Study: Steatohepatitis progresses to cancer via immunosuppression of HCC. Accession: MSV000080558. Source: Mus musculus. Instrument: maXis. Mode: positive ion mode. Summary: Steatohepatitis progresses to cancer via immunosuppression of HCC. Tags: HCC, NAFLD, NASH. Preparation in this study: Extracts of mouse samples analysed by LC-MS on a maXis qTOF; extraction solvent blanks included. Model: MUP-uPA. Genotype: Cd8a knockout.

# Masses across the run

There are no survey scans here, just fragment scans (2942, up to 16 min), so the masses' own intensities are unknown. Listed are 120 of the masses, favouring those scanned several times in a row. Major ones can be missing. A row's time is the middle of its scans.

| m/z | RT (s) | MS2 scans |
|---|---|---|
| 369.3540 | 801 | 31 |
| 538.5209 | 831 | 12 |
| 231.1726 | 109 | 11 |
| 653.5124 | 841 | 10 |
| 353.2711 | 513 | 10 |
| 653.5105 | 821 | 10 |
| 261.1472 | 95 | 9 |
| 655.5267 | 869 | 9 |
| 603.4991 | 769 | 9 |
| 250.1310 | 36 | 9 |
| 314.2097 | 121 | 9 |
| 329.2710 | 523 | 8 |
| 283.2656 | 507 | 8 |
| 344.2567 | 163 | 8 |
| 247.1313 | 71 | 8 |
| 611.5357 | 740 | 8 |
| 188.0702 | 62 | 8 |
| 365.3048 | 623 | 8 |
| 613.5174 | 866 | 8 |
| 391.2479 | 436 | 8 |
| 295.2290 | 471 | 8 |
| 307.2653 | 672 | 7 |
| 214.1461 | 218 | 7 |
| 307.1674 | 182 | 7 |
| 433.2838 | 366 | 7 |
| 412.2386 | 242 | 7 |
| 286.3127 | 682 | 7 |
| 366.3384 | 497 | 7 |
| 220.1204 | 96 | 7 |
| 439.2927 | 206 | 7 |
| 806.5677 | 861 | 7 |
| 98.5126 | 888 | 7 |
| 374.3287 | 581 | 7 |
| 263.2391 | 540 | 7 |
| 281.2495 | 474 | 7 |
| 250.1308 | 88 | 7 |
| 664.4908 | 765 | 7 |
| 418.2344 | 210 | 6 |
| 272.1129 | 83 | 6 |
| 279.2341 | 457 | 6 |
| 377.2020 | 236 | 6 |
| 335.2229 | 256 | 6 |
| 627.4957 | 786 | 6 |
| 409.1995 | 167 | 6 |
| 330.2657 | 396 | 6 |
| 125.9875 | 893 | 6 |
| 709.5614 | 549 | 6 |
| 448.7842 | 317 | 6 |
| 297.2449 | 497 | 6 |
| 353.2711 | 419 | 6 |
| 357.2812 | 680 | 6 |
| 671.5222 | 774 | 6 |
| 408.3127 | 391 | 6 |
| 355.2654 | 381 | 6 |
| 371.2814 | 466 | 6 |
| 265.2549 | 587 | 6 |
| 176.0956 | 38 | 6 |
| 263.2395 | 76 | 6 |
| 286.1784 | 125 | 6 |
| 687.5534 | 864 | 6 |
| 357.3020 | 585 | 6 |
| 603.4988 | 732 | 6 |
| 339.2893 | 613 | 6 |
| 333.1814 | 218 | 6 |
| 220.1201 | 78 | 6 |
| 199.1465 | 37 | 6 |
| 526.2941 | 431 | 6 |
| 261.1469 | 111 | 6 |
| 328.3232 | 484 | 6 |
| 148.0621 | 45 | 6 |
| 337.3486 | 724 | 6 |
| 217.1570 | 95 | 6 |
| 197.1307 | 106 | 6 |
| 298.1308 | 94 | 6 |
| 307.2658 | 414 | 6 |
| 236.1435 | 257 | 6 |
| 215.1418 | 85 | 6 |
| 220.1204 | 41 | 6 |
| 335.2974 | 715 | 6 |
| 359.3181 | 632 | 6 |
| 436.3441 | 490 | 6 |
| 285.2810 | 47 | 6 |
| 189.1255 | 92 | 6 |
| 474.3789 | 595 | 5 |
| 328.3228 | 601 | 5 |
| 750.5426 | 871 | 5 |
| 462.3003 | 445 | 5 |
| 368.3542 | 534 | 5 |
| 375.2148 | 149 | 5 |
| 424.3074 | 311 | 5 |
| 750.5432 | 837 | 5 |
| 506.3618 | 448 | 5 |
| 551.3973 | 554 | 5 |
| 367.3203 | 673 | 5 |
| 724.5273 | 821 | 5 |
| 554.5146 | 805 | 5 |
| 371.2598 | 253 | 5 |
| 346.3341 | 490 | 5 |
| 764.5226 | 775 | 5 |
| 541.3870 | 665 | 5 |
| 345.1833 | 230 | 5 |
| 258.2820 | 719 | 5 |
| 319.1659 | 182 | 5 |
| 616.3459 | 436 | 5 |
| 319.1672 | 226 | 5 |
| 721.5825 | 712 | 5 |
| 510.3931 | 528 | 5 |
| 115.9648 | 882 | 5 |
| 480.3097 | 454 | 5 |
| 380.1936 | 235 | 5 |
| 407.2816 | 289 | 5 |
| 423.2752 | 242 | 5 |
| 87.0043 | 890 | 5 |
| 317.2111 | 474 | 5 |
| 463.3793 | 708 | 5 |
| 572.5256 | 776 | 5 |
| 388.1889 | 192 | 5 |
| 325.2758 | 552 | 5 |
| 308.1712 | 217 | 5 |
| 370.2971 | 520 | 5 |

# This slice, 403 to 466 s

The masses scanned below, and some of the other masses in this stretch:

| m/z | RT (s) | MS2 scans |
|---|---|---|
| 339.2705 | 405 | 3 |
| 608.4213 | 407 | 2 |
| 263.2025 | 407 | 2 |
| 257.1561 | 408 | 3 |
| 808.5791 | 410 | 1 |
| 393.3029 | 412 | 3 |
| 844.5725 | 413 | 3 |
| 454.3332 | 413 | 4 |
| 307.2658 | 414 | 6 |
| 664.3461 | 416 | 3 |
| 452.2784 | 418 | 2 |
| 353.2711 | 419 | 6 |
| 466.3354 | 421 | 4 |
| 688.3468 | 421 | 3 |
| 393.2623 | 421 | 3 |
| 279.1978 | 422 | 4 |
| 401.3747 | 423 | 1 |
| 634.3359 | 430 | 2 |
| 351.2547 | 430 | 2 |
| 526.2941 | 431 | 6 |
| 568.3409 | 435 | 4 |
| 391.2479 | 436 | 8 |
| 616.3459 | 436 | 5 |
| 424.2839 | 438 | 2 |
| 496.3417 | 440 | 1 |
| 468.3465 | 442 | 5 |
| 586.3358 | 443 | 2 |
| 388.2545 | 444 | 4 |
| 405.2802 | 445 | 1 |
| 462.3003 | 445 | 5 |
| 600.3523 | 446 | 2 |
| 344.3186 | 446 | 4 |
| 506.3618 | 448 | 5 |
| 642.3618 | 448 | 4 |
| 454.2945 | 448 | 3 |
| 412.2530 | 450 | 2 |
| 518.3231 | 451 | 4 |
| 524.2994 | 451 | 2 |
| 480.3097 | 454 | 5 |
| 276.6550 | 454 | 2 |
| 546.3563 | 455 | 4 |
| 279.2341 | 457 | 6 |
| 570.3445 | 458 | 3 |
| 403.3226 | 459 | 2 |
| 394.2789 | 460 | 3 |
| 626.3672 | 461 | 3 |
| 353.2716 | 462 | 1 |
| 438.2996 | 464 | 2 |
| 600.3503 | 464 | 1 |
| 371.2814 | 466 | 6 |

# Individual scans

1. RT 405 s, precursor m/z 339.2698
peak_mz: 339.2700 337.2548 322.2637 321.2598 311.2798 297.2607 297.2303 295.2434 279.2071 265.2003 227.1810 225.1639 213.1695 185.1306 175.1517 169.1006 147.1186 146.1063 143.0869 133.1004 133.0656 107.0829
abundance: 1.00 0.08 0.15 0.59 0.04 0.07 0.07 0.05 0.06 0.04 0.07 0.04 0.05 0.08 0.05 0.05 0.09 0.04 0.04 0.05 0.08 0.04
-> Best ion formula, uncertain: C24H35O+. This scan alone may not settle the call. Estimated probability 0.85.
Peak assignments: 133.0656 C9H9O+; 133.1004 C10H13+; 143.0869 C11H11+; 147.1186 C11H15+; 169.1006 C13H13+; 225.1639 C17H21+; 227.1810 C17H23+; 295.2434 C22H31+; 297.2607 C22H33+; 321.2598 C24H33+; 339.2700 C24H35O+ precursor

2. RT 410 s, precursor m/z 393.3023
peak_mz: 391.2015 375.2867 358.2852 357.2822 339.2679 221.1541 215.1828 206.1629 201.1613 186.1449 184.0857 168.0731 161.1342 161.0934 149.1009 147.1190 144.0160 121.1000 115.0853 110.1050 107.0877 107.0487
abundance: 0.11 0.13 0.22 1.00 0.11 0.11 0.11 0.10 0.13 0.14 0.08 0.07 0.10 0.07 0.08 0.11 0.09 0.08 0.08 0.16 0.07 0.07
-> The ion is C24H41O4+. Estimated probability 0.97.
Candidates for C24H40O4 [M+H]+, with the chance of each: Hyodeoxycholic acid, CC(CCC(=O)O)C1CCC2C3CC(O)C4CC(O)CCC4(C)C3CCC12C: 0.10; Deoxycholic acid, CC(CCC(=O)O)C1CCC2C3CCC4CC(O)CCC4(C)C3CC(O)C12C: 0.04; other: 0.86
Peak assignments: 107.0487 C7H7O+; 107.0877 C8H11+; 121.1000 C9H13+; 147.1190 C11H15+; 161.1342 C12H17+; 215.1828 C16H23+; 221.1541 C14H21O2+; 339.2679 C24H35O+; 357.2822 C24H37O2+

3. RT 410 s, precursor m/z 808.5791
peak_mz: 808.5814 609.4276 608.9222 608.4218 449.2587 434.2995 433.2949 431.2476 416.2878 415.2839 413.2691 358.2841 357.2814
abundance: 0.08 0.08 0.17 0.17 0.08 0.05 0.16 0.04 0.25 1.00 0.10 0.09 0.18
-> Best ion formula, uncertain: C48H80NaO8+. The selected precursor is its M+1 isotope peak. Estimated probability 0.79.

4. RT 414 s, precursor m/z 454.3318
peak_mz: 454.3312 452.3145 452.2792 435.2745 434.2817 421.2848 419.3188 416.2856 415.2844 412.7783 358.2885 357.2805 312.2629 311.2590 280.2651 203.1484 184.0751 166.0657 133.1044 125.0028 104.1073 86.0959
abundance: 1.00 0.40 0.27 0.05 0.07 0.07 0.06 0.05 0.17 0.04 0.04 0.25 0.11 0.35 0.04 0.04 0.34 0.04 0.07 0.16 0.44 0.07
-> Likely the lipid LPC O-14:0 (C22H48NO6P, [M+H]+). Estimated probability 0.72.
Peak assignments: 86.0959 C5H12N+; 104.1073 C5H14NO+; 311.2590 C19H35O3+; 454.3312 C22H49NO6P+ precursor

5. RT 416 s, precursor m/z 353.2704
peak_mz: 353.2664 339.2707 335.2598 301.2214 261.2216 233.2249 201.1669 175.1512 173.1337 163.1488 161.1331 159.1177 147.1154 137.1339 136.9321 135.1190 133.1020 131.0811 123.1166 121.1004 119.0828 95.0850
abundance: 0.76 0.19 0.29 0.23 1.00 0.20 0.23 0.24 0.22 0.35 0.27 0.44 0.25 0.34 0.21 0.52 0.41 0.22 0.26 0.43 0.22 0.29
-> The ion is C21H37O4+. Estimated probability 0.92.
Peak assignments: 95.0850 C7H11+; 121.1004 C9H13+; 123.1166 C9H15+; 133.1020 C10H13+; 135.1190 C10H15+; 137.1339 C10H17+; 159.1177 C12H15+; 161.1331 C12H17+; 163.1488 C12H19+; 173.1337 C13H17+; 233.2249 C17H29+; 261.2216 C18H29O+; 301.2214 C20H29O2+; 335.2598 C21H35O3+; 353.2664 C21H37O4+ precursor

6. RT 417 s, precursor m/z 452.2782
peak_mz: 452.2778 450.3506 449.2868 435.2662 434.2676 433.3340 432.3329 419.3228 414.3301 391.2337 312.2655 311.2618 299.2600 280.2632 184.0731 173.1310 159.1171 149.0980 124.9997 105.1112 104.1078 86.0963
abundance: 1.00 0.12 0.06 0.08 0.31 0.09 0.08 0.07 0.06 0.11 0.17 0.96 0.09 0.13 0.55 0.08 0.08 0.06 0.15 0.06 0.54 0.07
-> Best ion formula, uncertain: C21H43NO7P+. Estimated probability 0.87. Class: Glycerophospholipids.
Peak assignments: 86.0963 C5H12N+; 104.1078 C5H14NO+; 124.9997 C2H6O4P+; 149.0980 C10H13O+; 159.1171 C12H15+; 184.0731 C5H15NO4P+; 280.2632 C18H34NO+; 299.2600 C18H35O3+; 311.2618 C19H35O3+; 434.2676 C21H41NO6P+; 452.2778 C21H43NO7P+ precursor

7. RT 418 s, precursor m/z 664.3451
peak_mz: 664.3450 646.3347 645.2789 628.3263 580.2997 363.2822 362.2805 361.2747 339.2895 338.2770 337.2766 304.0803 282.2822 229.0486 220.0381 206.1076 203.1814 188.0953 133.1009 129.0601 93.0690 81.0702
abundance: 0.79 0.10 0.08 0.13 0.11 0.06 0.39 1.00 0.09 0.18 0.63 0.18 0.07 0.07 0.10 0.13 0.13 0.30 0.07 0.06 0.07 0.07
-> Best ion formula, uncertain: C31H55NO12P+. This scan alone may not settle the call. Estimated probability 0.71.
Peak assignments: 81.0702 C6H9+; 93.0690 C7H9+; 133.1009 C10H13+; 203.1814 C15H23+; 282.2822 C18H36NO+; 337.2766 C21H37O3+; 339.2895 C21H39O3+; 361.2747 C23H37O3+; 580.2997 C30H47NO8P+; 628.3263 C31H51NO10P+; 646.3347 C31H53NO11P+; 664.3450 C31H55NO12P+ precursor

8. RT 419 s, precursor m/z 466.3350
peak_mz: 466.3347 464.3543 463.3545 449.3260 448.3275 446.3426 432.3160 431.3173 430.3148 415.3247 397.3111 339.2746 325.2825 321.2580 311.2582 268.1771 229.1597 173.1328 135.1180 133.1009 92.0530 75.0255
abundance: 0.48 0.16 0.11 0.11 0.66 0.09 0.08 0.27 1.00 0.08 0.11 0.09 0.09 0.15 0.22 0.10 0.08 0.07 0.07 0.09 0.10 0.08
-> Tentatively CSCCNC(=O)CCC(C)C1CCC2C3CCC4CC(O)CCC4(C)C3CC(O)C12C or a related isomer (C27H47NO3S, [M+H]+). Estimated probability 0.52. Class: Steroids and steroid derivatives.
Candidates for C27H47NO3S [M+H]+, with the chance of each: CSCCNC(=O)CCC(C)C1CCC2C3CCC4CC(O)CCC4(C)C3CC(O)C12C: 0.41; CSCCNC(=O)CCC(C)C1CCC2C3C(O)CC4CC(O)CCC4(C)C3CCC12C: 0.21; other: 0.38
Peak assignments: 75.0255 C3H7S+; 92.0530 C3H10NS+; 133.1009 C10H13+; 135.1180 C10H15+; 173.1328 C13H17+; 229.1597 C16H21O+; 268.1771 C15H26NOS+; 311.2582 C19H35O3+; 321.2580 C24H33+; 339.2746 C21H39OS+; 430.3148 C27H44NOS+; 448.3275 C27H46NO2S+; 466.3347 C27H48NO3S+ precursor

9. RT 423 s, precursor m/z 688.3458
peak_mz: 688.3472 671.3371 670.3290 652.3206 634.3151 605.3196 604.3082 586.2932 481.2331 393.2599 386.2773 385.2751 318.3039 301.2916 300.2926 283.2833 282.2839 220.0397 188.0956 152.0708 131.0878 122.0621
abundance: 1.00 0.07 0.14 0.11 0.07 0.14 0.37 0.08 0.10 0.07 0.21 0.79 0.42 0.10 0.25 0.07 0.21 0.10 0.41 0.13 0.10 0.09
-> Losses from the precursor: 2 H2O to 652.3206. No confident formula. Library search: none.

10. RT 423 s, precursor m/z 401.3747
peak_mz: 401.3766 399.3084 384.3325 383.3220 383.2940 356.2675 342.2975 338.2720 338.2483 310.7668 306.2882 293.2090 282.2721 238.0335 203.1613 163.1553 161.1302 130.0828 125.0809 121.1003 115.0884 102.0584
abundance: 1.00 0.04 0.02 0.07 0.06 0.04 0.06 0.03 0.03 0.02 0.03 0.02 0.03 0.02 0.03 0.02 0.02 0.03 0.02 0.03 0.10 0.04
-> Low-mass fragments fit 163.1553 C6H19N4O+, 115.0884 C5H11N2O+. No confident formula. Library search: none.

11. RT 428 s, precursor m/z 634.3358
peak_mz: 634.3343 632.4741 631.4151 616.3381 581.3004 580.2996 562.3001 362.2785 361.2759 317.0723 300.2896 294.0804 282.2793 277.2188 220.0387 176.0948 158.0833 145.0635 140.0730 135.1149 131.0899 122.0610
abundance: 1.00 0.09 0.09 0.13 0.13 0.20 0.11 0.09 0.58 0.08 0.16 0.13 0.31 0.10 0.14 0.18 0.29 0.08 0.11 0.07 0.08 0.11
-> Low-mass fragments fit 140.0730 C7H10NO2+. No confident formula. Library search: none.

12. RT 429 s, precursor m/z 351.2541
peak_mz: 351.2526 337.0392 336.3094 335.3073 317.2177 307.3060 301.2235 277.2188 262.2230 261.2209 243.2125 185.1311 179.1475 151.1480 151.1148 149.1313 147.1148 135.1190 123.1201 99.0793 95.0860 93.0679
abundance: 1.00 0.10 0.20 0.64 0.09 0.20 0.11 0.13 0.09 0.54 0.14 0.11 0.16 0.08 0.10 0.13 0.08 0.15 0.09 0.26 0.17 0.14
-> Best ion formula, uncertain: C21H35O4+.

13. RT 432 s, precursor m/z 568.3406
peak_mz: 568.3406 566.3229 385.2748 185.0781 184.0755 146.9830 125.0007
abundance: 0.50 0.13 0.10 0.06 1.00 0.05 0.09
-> The ion is C30H51NO7P+. Estimated probability 0.99. Class: Glycerophospholipids.
Peak assignments: 125.0007 C2H6O4P+; 568.3406 C30H51NO7P+ precursor

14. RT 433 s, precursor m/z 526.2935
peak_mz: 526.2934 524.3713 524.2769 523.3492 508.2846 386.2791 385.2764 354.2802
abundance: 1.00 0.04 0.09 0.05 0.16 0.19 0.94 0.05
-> Fragments are those of a lysophosphatidylethanolamine. Mass fits LPE 22:6, C27H44NO7P, as [M+H]+. Double-bond position and branching are not determined.
Peak assignments: 385.2764 C25H37O3+; 508.2846 C27H43NO6P+; 526.2934 C27H45NO7P+ precursor

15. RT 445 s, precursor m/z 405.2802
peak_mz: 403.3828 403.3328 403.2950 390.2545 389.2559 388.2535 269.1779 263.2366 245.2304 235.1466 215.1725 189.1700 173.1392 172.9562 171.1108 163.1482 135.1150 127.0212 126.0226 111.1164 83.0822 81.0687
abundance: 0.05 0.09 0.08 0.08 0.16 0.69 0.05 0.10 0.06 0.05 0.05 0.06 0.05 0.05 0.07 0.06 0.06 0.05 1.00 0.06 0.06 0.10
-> Best ion formula, uncertain: C20H41N2O4S+. Estimated probability 0.57. Class: Fatty Acyls.
Peak assignments: 81.0687 C6H9+; 111.1164 C8H15+; 126.0226 C2H8NO3S+; 127.0212 C6H7OS+; 135.1150 C5H15N2O2+; 163.1482 C12H19+; 189.1700 C11H25S+; 235.1466 C10H23N2O2S+; 269.1779 C15H25O4+; 388.2535 C20H38NO4S+

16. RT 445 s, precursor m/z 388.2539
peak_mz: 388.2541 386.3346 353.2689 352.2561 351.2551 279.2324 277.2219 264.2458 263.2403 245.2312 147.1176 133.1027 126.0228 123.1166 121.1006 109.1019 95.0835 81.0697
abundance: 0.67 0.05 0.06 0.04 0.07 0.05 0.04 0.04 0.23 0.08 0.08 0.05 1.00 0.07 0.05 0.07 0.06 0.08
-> The ion is C20H38NO4S+. Estimated probability 0.99. Class: Fatty Acyls.
Peak assignments: 81.0697 C6H9+; 109.1019 C8H13+; 121.1006 C9H13+; 123.1166 C9H15+; 126.0228 C2H8NO3S+; 133.1027 C10H13+; 147.1176 C11H15+; 245.2312 C15H33S+; 263.2403 C18H31O+; 277.2219 C15H33O2S+; 279.2324 C18H31O2+; 388.2541 C20H38NO4S+ precursor

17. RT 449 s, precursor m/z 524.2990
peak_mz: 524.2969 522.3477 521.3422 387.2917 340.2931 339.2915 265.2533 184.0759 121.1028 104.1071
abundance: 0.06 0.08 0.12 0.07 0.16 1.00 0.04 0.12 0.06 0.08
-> C24H47NO9P+; most likely C24H46NO9P as [M+H]+. No structure assigned. Estimated probability 0.94. Class: Glycerophospholipids.
Peak assignments: 104.1071 C5H14NO+; 121.1028 C9H13+; 265.2533 C18H33O+; 339.2915 C21H39O3+; 524.2969 C24H47NO9P+ precursor

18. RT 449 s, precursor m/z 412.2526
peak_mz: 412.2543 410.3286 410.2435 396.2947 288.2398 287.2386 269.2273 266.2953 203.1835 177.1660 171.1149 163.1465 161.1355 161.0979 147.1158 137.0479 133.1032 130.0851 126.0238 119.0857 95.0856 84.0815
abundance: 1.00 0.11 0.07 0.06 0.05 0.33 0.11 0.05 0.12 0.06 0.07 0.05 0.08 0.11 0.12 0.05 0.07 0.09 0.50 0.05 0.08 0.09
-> C22H38NO4S+; most likely C22H37NO4S as [M+H]+. No structure assigned. Estimated probability 0.73.
Peak assignments: 84.0815 C5H10N+; 95.0856 C7H11+; 119.0857 C9H11+; 126.0238 C2H8NO3S+; 133.1032 C10H13+; 147.1158 C11H15+; 161.0979 C11H13O+; 161.1355 C9H21S+; 177.1660 C13H21+; 203.1835 C12H27S+; 269.2273 C20H29+; 412.2543 C22H38NO4S+ precursor

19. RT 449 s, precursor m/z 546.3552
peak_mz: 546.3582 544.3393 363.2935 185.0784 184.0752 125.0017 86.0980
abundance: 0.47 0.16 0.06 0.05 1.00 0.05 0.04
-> Lipid: LPC 20:3 (C28H52NO7P, [M+H]+).
Peak assignments: 86.0980 C5H12N+; 125.0017 C2H6O4P+; 363.2935 C23H39O3+; 546.3582 C28H53NO7P+ precursor

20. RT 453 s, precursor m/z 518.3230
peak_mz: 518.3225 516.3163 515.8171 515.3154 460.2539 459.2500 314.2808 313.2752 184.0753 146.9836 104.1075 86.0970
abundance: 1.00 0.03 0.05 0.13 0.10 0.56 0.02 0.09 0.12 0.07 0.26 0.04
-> [M+Na]+ of C24H50NO7P. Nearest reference: LPC 16:0; the fit is partial. Class: lysophosphatidylcholine.
Peak assignments: 86.0970 C5H12N+; 104.1075 C5H14NO+; 313.2752 C19H37O3+; 459.2500 C21H41NaO7P+; 518.3225 C24H50NNaO7P+ precursor

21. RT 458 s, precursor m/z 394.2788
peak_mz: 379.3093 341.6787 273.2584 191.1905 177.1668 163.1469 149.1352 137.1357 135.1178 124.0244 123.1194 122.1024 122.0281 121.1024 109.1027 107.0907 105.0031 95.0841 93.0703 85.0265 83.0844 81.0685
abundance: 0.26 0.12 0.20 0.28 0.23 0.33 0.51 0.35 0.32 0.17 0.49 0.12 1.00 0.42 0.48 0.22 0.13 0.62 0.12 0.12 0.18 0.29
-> C23H40NO2S+; most likely C23H39NO2S as [M+H]+. No structure assigned. Estimated probability 0.95. Class: Prenol lipids.
Candidates for C23H39NO2S [M+H]+, with the chance of each: S-geranylgeranyl-cysteine, CC(C)=CCCC(C)=CCCC(C)=CCCC(C)=CCSCC(N)C(=O)O: 0.45; CC(C)=CCCC(C)=CCC(C=C(C)CCC=C(C)C)SCC(N)C(=O)O: 0.06; CC(C)=CCCC(C)=CCCC(C)=CCCC(C)=CCNC(CS)C(=O)O: 0.06; other: 0.43
Peak assignments: 81.0685 C6H9+; 83.0844 C6H11+; 93.0703 C7H9+; 109.1027 C8H13+; 121.1024 C9H13+; 122.0281 C3H8NO2S+; 123.1194 C9H15+; 135.1178 C10H15+; 149.1352 C11H17+; 177.1668 C13H21+; 273.2584 C20H33+

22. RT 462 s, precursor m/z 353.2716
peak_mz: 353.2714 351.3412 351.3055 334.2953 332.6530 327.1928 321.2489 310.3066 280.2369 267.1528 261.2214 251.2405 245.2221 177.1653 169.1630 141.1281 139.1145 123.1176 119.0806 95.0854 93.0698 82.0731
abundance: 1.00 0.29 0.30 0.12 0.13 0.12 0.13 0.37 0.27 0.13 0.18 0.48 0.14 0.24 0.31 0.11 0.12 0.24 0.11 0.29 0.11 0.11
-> The ion is C21H37O4+. This scan alone may not settle the call.

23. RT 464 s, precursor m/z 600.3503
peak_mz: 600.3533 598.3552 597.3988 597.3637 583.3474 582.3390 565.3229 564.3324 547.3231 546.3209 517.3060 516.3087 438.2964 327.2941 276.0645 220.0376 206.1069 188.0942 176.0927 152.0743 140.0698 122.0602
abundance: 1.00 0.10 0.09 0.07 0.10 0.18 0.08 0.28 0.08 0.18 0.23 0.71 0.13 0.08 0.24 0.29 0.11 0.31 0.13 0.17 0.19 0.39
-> Losses from the precursor: H2O to 582.3390, 2 H2O to 564.3324, 3 H2O to 546.3209, C6H10O5 to 438.2964. Tentative formulas, best first: C27H55NO11P+ 0.31. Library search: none.

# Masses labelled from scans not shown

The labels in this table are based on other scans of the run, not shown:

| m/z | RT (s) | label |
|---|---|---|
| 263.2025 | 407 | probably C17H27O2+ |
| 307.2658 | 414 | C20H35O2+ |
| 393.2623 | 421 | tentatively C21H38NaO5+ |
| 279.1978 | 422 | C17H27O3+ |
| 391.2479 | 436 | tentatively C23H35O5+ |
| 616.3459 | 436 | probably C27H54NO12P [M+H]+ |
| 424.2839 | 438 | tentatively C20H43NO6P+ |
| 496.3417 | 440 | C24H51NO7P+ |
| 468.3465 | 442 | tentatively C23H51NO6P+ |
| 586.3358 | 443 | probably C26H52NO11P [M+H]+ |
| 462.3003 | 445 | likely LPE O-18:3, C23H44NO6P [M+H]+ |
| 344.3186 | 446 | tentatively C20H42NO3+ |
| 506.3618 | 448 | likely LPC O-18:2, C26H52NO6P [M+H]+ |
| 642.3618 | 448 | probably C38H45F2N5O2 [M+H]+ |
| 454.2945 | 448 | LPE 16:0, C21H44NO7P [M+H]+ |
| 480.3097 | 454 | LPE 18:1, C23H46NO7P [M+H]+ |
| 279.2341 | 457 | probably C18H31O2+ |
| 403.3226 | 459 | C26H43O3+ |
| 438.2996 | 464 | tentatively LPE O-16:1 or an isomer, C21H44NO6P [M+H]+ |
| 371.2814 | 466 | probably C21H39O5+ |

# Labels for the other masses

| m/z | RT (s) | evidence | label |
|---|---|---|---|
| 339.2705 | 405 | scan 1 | tentatively C24H35O+ |
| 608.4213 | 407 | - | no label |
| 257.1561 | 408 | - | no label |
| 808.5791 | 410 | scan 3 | perhaps an isotope peak of C48H80NaO8+ |
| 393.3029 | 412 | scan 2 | C24H41O4+ |
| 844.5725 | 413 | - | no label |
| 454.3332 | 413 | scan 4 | likely LPC O-14:0, C22H48NO6P [M+H]+ |
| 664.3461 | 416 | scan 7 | tentatively C31H55NO12P+ |
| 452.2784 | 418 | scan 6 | tentatively C21H43NO7P+ |
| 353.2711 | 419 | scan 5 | C21H37O4+ |
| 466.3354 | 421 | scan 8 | tentatively CSCCNC(=O)CCC(C)C1CCC2C3CCC4CC(O)CCC4(C)C3CC(O)C12C or an isomer, C27H47NO3S [M+H]+ |
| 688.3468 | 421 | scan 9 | no label |
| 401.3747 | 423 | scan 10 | no label |
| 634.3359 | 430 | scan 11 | no label |
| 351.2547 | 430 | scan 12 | tentatively C21H35O4+ |
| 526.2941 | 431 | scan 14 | LPE 22:6, C27H44NO7P [M+H]+ |
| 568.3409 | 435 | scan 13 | C30H51NO7P+ |
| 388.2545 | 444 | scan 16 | C20H38NO4S+ |
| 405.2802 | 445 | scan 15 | tentatively C20H41N2O4S+ |
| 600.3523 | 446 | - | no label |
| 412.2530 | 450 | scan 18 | probably C22H37NO4S [M+H]+ |
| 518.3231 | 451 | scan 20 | tentatively LPC 16:0 or an isomer, C24H50NO7P [M+Na]+ |
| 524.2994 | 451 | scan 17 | probably C24H46NO9P [M+H]+ |
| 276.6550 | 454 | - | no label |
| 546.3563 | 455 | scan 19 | LPC 20:3, C28H52NO7P [M+H]+ |
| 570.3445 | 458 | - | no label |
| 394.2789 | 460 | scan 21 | probably C23H39NO2S [M+H]+ |
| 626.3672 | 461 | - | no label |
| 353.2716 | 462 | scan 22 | probably C21H37O4+ |
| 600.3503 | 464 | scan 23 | no label |